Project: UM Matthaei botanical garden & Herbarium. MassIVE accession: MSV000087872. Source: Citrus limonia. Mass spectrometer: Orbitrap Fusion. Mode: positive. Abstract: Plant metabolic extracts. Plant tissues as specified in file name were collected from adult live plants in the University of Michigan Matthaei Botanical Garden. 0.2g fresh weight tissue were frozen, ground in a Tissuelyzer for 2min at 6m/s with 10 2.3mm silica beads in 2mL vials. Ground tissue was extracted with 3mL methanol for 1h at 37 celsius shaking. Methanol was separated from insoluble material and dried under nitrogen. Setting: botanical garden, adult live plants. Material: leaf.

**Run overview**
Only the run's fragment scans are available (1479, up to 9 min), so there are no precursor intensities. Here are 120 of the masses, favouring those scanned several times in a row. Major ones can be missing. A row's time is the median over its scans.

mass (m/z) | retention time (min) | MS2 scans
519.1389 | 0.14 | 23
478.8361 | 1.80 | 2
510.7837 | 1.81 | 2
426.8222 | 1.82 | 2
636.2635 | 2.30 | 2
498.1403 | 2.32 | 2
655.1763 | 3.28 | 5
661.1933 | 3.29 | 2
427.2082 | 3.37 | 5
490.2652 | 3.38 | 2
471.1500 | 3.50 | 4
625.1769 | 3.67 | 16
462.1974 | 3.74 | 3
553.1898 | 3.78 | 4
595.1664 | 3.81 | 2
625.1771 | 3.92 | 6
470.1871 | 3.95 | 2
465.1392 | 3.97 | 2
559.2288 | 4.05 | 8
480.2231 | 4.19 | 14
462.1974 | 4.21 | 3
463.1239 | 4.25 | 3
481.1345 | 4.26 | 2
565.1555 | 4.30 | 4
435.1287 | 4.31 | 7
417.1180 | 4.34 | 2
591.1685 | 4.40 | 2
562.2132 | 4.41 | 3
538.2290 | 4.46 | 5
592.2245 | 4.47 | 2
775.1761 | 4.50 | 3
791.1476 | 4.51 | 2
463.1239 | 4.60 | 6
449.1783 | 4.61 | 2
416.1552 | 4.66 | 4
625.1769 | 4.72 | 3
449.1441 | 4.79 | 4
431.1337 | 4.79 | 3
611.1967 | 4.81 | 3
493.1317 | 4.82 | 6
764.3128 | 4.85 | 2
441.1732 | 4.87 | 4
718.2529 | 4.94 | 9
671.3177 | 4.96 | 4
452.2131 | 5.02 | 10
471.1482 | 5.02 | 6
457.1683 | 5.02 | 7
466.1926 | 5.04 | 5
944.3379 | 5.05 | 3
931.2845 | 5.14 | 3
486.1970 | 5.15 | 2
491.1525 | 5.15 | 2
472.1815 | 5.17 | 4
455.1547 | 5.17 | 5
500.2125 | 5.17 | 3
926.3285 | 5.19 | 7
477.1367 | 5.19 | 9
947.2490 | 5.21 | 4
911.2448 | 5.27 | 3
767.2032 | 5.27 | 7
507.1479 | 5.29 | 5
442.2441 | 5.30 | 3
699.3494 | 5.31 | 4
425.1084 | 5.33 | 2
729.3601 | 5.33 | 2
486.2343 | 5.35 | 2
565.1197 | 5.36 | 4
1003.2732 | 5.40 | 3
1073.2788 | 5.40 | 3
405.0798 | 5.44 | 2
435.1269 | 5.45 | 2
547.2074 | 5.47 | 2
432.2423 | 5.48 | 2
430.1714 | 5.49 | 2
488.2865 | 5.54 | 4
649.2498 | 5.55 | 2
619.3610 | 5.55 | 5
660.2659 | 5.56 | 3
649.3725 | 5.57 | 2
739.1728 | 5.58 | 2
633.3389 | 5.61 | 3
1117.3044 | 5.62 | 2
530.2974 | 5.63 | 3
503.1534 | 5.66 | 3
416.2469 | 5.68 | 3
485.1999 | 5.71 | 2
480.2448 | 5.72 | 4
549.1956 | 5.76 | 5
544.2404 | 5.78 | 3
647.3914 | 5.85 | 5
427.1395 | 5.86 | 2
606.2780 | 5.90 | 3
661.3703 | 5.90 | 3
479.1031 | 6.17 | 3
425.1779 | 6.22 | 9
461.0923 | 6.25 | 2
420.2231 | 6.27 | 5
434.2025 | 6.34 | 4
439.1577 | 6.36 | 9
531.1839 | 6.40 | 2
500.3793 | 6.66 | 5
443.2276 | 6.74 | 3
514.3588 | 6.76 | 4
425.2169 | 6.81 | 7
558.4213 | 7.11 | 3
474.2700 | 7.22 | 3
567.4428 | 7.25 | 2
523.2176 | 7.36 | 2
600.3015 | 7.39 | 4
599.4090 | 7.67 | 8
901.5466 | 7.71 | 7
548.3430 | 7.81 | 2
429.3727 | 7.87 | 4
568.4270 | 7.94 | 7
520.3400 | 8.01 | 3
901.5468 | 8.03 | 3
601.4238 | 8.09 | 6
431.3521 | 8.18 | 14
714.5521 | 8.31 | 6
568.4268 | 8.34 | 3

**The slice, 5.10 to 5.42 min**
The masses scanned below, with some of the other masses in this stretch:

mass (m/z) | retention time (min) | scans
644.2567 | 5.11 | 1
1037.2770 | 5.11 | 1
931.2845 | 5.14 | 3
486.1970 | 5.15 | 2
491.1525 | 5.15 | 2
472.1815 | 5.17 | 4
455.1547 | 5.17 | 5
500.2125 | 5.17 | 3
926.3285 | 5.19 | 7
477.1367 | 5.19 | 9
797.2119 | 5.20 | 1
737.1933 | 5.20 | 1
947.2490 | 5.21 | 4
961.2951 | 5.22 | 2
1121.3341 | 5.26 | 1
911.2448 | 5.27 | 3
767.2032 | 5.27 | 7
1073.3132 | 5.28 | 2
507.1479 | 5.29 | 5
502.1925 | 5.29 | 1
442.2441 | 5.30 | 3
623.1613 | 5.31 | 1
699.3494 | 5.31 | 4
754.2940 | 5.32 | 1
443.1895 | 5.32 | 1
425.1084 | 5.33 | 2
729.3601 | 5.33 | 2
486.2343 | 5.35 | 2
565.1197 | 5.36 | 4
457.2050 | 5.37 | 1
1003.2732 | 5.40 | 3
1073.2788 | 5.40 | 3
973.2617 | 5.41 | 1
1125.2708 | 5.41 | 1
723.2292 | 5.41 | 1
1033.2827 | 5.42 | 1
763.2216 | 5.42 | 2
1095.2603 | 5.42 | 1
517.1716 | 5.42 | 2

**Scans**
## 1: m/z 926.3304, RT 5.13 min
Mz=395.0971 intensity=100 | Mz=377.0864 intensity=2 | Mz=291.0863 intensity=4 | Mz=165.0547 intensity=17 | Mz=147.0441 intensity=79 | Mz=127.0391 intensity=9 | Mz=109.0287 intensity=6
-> Ion C42H56NO22+, likely [M+NH4]+ of C42H52O22; structure open.
Peak formulas, by exact mass:
109.0287 = C6H5O2+
127.0391 = C6H7O3+
147.0441 = C9H7O2+
165.0547 = C9H9O3+
291.0863 = C15H15O6+
395.0971 = C18H19O10+

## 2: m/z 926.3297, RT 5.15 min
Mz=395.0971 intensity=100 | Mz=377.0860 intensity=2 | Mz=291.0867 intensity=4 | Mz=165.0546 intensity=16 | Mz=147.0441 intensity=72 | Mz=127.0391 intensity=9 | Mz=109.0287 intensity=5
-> Ion C42H56NO22+, likely [M+NH4]+ of C42H52O22; structure open.
Peak formulas, by exact mass:
109.0287 = C6H5O2+
127.0391 = C6H7O3+
147.0441 = C9H7O2+
165.0546 = C9H9O3+
395.0971 = C18H19O10+

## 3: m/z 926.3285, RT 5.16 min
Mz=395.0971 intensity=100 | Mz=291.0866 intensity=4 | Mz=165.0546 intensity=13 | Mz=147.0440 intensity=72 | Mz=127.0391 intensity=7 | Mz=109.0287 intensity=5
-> Ion C42H56NO22+, likely [M+NH4]+ of C42H52O22; structure open.
Peak formulas, by exact mass:
109.0287 = C6H5O2+
127.0391 = C6H7O3+
147.0440 = C9H7O2+
165.0546 = C9H9O3+
291.0866 = C15H15O6+
395.0971 = C18H19O10+

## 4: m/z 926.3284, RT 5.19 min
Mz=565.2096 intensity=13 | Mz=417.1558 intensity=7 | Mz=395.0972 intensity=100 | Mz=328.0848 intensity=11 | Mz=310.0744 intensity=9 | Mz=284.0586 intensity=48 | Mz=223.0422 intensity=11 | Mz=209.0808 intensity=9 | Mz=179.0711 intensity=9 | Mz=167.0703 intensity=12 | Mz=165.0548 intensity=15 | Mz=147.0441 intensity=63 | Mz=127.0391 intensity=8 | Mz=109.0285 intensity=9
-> Tentative composition C42H56NO22+.
Peak formulas, by exact mass:
109.0285 = C6H5O2+
127.0391 = C6H7O3+
147.0441 = C9H7O2+
165.0548 = C9H9O3+
167.0703 = C9H11O3+
179.0711 = C10H11O3+
209.0808 = C11H13O4+
395.0972 = C18H19O10+
417.1558 = C22H25O8+

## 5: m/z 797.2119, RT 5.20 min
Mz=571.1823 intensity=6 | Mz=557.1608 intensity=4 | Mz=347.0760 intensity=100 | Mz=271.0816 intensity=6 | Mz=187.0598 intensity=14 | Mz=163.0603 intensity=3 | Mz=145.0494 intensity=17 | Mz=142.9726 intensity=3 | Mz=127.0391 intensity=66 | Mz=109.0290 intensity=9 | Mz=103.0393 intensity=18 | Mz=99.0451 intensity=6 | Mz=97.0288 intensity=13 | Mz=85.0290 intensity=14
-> Ion C35H41O21+, likely [M+H]+ of C35H40O21; structure open.
Peak formulas, by exact mass:
85.0290 = C4H5O2+
97.0288 = C5H5O2+
99.0451 = C5H7O2+
103.0393 = C4H7O3+
109.0290 = C6H5O2+
127.0391 = C6H7O3+
145.0494 = C6H9O4+
187.0598 = C8H11O5+
271.0816 = C12H15O7+
347.0760 = C17H15O8+
571.1823 = C29H31O12+

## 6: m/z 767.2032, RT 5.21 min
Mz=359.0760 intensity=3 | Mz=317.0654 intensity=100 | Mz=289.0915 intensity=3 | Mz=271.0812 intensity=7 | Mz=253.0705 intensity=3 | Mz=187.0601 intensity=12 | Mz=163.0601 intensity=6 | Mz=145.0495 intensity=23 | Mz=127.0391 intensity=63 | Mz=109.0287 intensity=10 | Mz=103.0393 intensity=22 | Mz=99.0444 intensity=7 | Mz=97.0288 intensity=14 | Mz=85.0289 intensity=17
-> Ion formula C34H39O20+; adduct and structure open.
Peak formulas, by exact mass:
85.0289 = C4H5O2+
97.0288 = C5H5O2+
99.0444 = C5H7O2+
103.0393 = C4H7O3+
109.0287 = C6H5O2+
127.0391 = C6H7O3+
145.0495 = C6H9O4+
163.0601 = C6H11O5+
187.0601 = C8H11O5+
271.0812 = C12H15O7+
317.0654 = C16H13O7+

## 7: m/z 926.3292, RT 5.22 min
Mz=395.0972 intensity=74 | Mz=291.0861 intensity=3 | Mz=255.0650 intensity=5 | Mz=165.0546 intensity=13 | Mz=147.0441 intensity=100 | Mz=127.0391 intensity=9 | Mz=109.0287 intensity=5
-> Ion C42H56NO22+, likely [M+NH4]+ of C42H52O22; structure open.
Peak formulas, by exact mass:
109.0287 = C6H5O2+
127.0391 = C6H7O3+
147.0441 = C9H7O2+
165.0546 = C9H9O3+
255.0650 = C15H11O4+
395.0972 = C18H19O10+

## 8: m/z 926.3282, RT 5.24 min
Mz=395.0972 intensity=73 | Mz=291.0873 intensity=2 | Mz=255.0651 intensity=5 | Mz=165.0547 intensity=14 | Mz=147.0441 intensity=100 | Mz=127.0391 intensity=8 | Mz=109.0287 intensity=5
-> Ion C42H56NO22+, likely [M+NH4]+ of C42H52O22; structure open.
Peak formulas, by exact mass:
109.0287 = C6H5O2+
127.0391 = C6H7O3+
147.0441 = C9H7O2+
165.0547 = C9H9O3+
255.0651 = C15H11O4+
395.0972 = C18H19O10+

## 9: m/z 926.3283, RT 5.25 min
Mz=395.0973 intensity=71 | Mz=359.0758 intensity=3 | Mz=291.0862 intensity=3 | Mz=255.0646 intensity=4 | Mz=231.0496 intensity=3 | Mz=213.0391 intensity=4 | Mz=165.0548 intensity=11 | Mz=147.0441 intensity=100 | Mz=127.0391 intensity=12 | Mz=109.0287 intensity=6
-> Ion C42H56NO22+, likely [M+NH4]+ of C42H52O22; structure open.
Peak formulas, by exact mass:
109.0287 = C6H5O2+
127.0391 = C6H7O3+
147.0441 = C9H7O2+
165.0548 = C9H9O3+
255.0646 = C15H11O4+
395.0973 = C18H19O10+

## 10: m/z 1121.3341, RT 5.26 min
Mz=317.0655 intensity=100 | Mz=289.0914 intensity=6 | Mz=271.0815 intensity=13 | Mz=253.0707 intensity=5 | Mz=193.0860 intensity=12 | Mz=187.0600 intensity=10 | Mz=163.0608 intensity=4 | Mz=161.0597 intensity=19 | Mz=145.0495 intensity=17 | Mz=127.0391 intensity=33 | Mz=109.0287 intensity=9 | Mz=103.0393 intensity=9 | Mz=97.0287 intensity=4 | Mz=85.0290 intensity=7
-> By mass alone: 145.0495 C6H9O4+, 127.0391 C6H7O3+, 109.0287 C6H5O2+, 103.0393 C4H7O3+, 85.0290 C4H5O2+.

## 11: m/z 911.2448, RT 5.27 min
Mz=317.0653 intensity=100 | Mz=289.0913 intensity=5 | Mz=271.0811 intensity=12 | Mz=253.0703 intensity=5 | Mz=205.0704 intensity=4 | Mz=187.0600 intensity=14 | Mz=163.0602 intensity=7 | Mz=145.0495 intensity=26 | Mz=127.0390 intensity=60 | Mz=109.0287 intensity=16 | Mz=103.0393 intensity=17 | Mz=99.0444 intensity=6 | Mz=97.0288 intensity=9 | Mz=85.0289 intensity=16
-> Ion formula C40H47O24+; adduct and structure open.
Peak formulas, by exact mass:
85.0289 = C4H5O2+
97.0288 = C5H5O2+
99.0444 = C5H7O2+
103.0393 = C4H7O3+
109.0287 = C6H5O2+
127.0390 = C6H7O3+
145.0495 = C6H9O4+
163.0602 = C6H11O5+
187.0600 = C8H11O5+
253.0703 = C12H13O6+
271.0811 = C12H15O7+
289.0913 = C12H17O8+
317.0653 = C16H13O7+

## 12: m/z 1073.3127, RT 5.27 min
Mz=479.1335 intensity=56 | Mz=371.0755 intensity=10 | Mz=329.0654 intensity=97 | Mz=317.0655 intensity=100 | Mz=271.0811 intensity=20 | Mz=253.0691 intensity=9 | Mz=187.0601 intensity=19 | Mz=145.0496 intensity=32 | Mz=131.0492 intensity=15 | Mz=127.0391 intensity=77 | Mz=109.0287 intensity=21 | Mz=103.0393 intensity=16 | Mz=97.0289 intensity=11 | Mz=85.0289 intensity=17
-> Ion C50H57O26+, likely [M+H]+ of C50H56O26; structure open.
Peak formulas, by exact mass:
85.0289 = C4H5O2+
97.0289 = C5H5O2+
103.0393 = C4H7O3+
109.0287 = C6H5O2+
127.0391 = C6H7O3+
131.0492 = C9H7O+
145.0496 = C6H9O4+
187.0601 = C8H11O5+
271.0811 = C12H15O7+
317.0655 = C16H13O7+
329.0654 = C17H13O7+
371.0755 = C19H15O8+
479.1335 = C26H23O9+

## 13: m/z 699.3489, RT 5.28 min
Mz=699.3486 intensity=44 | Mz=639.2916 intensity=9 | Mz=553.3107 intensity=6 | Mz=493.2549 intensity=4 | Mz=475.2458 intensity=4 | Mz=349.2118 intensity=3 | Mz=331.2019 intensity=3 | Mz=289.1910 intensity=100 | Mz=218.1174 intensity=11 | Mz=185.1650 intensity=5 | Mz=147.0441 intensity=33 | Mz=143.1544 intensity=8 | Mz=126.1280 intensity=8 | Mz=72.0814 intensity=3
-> By mass alone: 143.1544 C8H19N2+, 126.1280 C8H16N+.

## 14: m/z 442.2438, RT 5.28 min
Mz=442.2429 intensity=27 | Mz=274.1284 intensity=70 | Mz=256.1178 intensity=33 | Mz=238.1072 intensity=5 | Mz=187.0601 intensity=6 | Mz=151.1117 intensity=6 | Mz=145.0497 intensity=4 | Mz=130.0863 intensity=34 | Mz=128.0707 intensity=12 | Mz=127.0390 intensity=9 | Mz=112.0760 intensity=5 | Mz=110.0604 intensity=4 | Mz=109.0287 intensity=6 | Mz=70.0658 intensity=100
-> Tentative composition C22H36NO8+.
Peak formulas, by exact mass:
70.0658 = C4H8N+
109.0287 = C6H5O2+
112.0760 = C6H10NO+
127.0390 = C6H7O3+
128.0707 = C6H10NO2+
130.0863 = C6H12NO2+
145.0497 = C6H9O4+
151.1117 = C10H15O+
187.0601 = C8H11O5+
238.1072 = C12H16NO4+
256.1178 = C12H18NO5+
274.1284 = C12H20NO6+
442.2429 = C22H36NO8+ precursor

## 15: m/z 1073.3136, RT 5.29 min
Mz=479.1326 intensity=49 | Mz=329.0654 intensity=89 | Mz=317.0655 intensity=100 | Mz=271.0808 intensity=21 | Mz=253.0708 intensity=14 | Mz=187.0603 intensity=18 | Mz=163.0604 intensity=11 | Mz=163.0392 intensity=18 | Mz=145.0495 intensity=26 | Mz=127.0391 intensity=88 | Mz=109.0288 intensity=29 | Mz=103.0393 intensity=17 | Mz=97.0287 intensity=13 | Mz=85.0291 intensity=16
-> Ion C50H57O26+, likely [M+H]+ of C50H56O26; structure open.
Peak formulas, by exact mass:
85.0291 = C4H5O2+
97.0287 = C5H5O2+
103.0393 = C4H7O3+
109.0288 = C6H5O2+
127.0391 = C6H7O3+
145.0495 = C6H9O4+
163.0392 = C9H7O3+
163.0604 = C6H11O5+
187.0603 = C8H11O5+
253.0708 = C12H13O6+
271.0808 = C12H15O7+
317.0655 = C16H13O7+
329.0654 = C17H13O7+

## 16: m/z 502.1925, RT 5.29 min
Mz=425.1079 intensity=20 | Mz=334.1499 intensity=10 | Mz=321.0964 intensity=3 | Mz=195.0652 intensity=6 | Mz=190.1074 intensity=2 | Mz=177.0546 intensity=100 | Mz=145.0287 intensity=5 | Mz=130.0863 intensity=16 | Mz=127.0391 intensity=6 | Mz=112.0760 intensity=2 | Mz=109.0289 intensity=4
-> Tentative composition C22H32NO12+.
Peak formulas, by exact mass:
109.0289 = C6H5O2+
127.0391 = C6H7O3+
145.0287 = C9H5O2+
177.0546 = C10H9O3+
195.0652 = C10H11O4+
334.1499 = C14H24NO8+
425.1079 = C19H21O11+

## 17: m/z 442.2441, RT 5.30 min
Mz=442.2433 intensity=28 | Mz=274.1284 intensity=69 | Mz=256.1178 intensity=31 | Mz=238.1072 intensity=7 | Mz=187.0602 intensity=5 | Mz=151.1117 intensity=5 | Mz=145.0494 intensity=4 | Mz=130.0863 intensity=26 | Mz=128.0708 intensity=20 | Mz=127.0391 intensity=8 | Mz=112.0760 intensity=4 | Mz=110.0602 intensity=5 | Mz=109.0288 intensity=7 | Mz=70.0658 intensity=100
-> Tentative composition C22H36NO8+.
Peak formulas, by exact mass:
70.0658 = C4H8N+
109.0288 = C6H5O2+
110.0602 = C6H8NO+
112.0760 = C6H10NO+
127.0391 = C6H7O3+
128.0708 = C6H10NO2+
130.0863 = C6H12NO2+
145.0494 = C6H9O4+
151.1117 = C10H15O+
187.0602 = C8H11O5+
238.1072 = C12H16NO4+
256.1178 = C12H18NO5+
274.1284 = C12H20NO6+
442.2433 = C22H36NO8+ precursor

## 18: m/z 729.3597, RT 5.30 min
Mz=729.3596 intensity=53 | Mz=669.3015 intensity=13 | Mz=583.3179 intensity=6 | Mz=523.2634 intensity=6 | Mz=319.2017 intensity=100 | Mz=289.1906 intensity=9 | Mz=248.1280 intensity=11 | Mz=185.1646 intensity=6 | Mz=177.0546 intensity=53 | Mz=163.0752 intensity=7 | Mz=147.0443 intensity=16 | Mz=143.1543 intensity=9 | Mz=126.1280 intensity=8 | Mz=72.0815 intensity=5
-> By mass alone: 143.1543 C8H19N2+, 126.1280 C8H16N+. Formula candidates: C38H53N2O12+ 0.25.

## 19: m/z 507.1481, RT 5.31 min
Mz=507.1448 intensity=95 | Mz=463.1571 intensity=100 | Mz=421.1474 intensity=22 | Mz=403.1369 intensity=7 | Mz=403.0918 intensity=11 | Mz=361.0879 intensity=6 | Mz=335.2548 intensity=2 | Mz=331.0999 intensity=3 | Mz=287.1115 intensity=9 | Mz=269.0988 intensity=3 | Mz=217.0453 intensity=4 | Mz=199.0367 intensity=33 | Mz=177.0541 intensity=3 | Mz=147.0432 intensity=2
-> Mass differences fit C3H2O3 to 421.1474.

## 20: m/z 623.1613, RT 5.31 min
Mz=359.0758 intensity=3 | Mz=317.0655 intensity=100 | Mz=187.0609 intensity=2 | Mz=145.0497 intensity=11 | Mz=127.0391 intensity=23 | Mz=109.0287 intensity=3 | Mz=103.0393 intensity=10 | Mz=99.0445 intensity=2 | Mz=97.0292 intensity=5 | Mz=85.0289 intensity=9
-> Tentatively COc1cc(-c2oc3cc(O)cc(O)c3c(=O)c2OC2OC(COC(=O)CC(C)(O)CC(=O)O)C(O)C(O)C2O)ccc1O or a related isomer (C28H30O16, [M+H]+).
Peak formulas, by exact mass:
85.0289 = C4H5O2+
97.0292 = C5H5O2+
103.0393 = C4H7O3+
127.0391 = C6H7O3+
145.0497 = C6H9O4+
317.0655 = C16H13O7+
Ranked candidates for C28H30O16 [M+H]+:
COc1cc(-c2oc3cc(O)cc(O)c3c(=O)c2OC2OC(COC(=O)CC(C)(O)CC(=O)O)C(O)C(O)C2O)ccc1O: 0.19
none of these: 0.81

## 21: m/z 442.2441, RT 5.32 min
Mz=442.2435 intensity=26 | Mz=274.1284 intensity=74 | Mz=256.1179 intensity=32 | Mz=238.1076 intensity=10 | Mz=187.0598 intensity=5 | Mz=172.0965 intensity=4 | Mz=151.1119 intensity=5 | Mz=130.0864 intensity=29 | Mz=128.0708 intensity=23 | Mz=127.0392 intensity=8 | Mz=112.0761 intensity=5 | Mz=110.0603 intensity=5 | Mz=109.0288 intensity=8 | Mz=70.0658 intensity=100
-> Tentative composition C22H36NO8+.
Peak formulas, by exact mass:
70.0658 = C4H8N+
109.0288 = C6H5O2+
110.0603 = C6H8NO+
112.0761 = C6H10NO+
127.0392 = C6H7O3+
128.0708 = C6H10NO2+
130.0864 = C6H12NO2+
151.1119 = C10H15O+
172.0965 = C8H14NO3+
187.0598 = C8H11O5+
238.1076 = C12H16NO4+
256.1179 = C12H18NO5+
274.1284 = C12H20NO6+
442.2435 = C22H36NO8+ precursor

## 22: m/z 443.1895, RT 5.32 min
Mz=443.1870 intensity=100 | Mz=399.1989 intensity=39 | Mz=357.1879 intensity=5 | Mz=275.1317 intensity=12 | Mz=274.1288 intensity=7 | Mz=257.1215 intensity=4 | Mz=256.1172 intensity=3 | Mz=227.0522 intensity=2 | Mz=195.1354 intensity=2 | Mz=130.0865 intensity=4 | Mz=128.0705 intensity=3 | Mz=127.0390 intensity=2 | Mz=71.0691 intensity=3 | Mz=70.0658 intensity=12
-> Mass differences fit CO2 to 399.1989. By mass alone: 130.0865 C6H12NO2+, 128.0705 C6H10NO2+.

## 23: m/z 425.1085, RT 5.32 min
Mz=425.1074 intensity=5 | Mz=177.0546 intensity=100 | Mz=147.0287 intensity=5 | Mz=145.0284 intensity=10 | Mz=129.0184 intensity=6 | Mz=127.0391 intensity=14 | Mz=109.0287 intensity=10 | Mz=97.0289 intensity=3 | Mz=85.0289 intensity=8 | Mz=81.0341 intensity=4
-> Ion formula C19H21O11+; adduct and structure open.
Peak formulas, by exact mass:
85.0289 = C4H5O2+
109.0287 = C6H5O2+
127.0391 = C6H7O3+
129.0184 = C5H5O4+
145.0284 = C9H5O2+
147.0287 = C5H7O5+
177.0546 = C10H9O3+
425.1074 = C19H21O11+ precursor

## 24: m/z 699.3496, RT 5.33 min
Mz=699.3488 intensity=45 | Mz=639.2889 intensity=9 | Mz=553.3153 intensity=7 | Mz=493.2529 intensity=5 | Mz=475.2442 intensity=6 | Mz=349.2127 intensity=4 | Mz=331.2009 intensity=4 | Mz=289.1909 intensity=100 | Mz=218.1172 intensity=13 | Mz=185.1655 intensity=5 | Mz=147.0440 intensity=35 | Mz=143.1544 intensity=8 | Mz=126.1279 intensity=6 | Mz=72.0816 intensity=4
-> By mass alone: 143.1544 C8H19N2+, 126.1279 C8H16N+.

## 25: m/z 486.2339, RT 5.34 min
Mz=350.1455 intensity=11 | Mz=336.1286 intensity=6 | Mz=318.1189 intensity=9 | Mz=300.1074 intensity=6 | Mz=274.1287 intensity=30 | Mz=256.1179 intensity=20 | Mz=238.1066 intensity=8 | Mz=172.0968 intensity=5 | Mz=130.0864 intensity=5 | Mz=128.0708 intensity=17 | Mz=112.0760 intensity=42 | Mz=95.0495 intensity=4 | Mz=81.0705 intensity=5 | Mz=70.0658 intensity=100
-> Ion formula C23H36NO10+; adduct and structure open. This scan alone may not settle the call.
Peak formulas, by exact mass:
81.0705 = C6H9+
172.0968 = C8H14NO3+
256.1179 = C12H18NO5+
274.1287 = C12H20NO6+
300.1074 = C13H18NO7+
318.1189 = C13H20NO8+
336.1286 = C13H22NO9+
350.1455 = C14H24NO9+

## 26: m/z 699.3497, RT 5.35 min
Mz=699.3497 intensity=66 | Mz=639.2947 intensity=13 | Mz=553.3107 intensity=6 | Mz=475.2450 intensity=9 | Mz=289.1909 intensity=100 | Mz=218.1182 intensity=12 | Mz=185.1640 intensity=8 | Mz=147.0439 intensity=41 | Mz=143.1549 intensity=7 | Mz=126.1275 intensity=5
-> By mass alone: 143.1549 C8H19N2+, 126.1275 C8H16N+.

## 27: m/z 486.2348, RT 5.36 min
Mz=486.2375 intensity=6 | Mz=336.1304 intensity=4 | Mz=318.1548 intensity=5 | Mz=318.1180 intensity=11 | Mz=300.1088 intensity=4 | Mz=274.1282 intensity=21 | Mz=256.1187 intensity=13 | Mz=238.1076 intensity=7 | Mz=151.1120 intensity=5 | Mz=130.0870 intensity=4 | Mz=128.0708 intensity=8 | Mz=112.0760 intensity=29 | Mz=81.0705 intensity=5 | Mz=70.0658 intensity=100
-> By mass alone: 128.0708 C6H10NO2+, 112.0760 C6H10NO+.

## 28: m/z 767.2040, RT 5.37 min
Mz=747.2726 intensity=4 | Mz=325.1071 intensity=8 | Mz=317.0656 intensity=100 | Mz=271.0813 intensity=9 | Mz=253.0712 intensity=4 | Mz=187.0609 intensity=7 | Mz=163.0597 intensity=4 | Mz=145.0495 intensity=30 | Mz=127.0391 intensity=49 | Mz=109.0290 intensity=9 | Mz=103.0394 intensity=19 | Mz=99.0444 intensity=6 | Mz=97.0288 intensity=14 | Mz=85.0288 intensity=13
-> Ion C34H39O20+, likely [M+H]+ of C34H38O20; structure open.
Peak formulas, by exact mass:
85.0288 = C4H5O2+
97.0288 = C5H5O2+
99.0444 = C5H7O2+
103.0394 = C4H7O3+
109.0290 = C6H5O2+
127.0391 = C6H7O3+
145.0495 = C6H9O4+
163.0597 = C6H11O5+
187.0609 = C8H11O5+
253.0712 = C12H13O6+
271.0813 = C12H15O7+
317.0656 = C16H13O7+
325.1071 = C19H17O5+
Ranked candidates for C34H38O20 [M+H]+:
COc1cc(-c2oc3cc(O)cc(O)c3c(=O)c2OC2OC(COC(=O)CC(C)(O)CC(=O)O)C(O)C(O)C2OC2OC(C)C(=O)C(O)C2O)ccc1O (in silico): 0.11
none of these: 0.89

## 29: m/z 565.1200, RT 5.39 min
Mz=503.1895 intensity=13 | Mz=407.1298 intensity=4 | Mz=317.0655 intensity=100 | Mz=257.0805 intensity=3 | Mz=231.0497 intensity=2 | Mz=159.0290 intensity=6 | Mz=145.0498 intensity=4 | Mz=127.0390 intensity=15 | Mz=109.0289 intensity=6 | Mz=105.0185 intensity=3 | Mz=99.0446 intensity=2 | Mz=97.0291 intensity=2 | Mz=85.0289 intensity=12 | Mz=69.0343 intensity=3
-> [M+H]+ of C25H24O15; probably Isorhamnetin 3-(6''-malonylglucoside), COc1cc(-c2oc3cc(O)cc(O)c3c(=O)c2OC2OC(COC(=O)CC(=O)O)C(O)C(O)C2O)ccc1O or a near isomer. Likely class: Flavonoids.
Peak formulas, by exact mass:
85.0289 = C4H5O2+
109.0289 = C6H5O2+
127.0390 = C6H7O3+
145.0498 = C6H9O4+
159.0290 = C6H7O5+
317.0655 = C16H13O7+
Ranked candidates for C25H24O15 [M+H]+:
Isorhamnetin 3-(6''-malonylglucoside), COc1cc(-c2oc3cc(O)cc(O)c3c(=O)c2OC2OC(COC(=O)CC(=O)O)C(O)C(O)C2O)ccc1O: 0.47
none of these: 0.53

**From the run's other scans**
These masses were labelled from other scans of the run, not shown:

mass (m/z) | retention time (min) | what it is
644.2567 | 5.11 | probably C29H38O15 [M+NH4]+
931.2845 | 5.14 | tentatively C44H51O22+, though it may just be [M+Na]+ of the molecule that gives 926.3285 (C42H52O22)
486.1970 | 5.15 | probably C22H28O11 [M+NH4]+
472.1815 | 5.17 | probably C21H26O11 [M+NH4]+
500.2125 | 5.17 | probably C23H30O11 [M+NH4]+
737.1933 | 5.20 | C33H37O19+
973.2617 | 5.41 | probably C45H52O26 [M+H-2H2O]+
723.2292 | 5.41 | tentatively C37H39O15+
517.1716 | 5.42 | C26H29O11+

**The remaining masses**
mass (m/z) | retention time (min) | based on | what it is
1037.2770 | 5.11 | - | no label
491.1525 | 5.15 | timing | probably [M+Na]+ of the molecule that gives 486.1970 (C22H28O11)
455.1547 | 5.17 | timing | probably [M+H]+ of the molecule that gives 472.1815 (C21H26O11)
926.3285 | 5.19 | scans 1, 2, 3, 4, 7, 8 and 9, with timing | probably [2M+NH4]+ of the molecule that gives 472.1815 (C21H26O11)
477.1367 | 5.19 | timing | probably [M+Na]+ of the molecule that gives 472.1815 (C21H26O11)
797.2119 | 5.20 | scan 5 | probably C35H40O21 [M+H]+
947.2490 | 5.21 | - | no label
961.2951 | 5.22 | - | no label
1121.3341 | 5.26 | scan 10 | no label
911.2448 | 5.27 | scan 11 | C40H47O24+
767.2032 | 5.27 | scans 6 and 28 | probably C34H38O20 [M+H]+
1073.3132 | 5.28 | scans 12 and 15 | probably C50H56O26 [M+H]+
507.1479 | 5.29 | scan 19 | no label
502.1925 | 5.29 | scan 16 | tentatively C22H32NO12+
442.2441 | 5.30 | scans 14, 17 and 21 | tentatively C22H36NO8+
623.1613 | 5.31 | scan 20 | tentatively COc1cc(-c2oc3cc(O)cc(O)c3c(=O)c2OC2OC(COC(=O)CC(C)(O)CC(=O)O)C(O)C(O)C2O)ccc1O or an isomer, C28H30O16 [M+H]+
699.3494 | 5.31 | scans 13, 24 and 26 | no label
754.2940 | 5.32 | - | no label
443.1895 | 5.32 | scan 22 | no label
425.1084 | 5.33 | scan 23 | C19H21O11+
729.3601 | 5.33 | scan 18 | no label
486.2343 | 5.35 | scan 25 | probably C23H36NO10+
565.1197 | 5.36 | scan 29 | likely Isorhamnetin 3-(6''-malonylglucoside) or an isomer, C25H24O15 [M+H]+
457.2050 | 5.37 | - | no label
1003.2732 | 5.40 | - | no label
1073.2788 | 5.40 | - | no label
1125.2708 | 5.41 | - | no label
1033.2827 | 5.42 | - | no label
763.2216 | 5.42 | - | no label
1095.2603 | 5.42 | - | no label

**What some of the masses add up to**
- At 5.15 min, 2 masses probably come from one molecule, C22H28O11: 486.1970 [M+NH4]+ and 491.1525 [M+Na]+.
- At 5.17 min, 4 masses probably come from one molecule, C21H26O11: 472.1815 [M+NH4]+, 455.1547 [M+H]+, 477.1367 [M+Na]+ and 926.3285 [2M+NH4]+.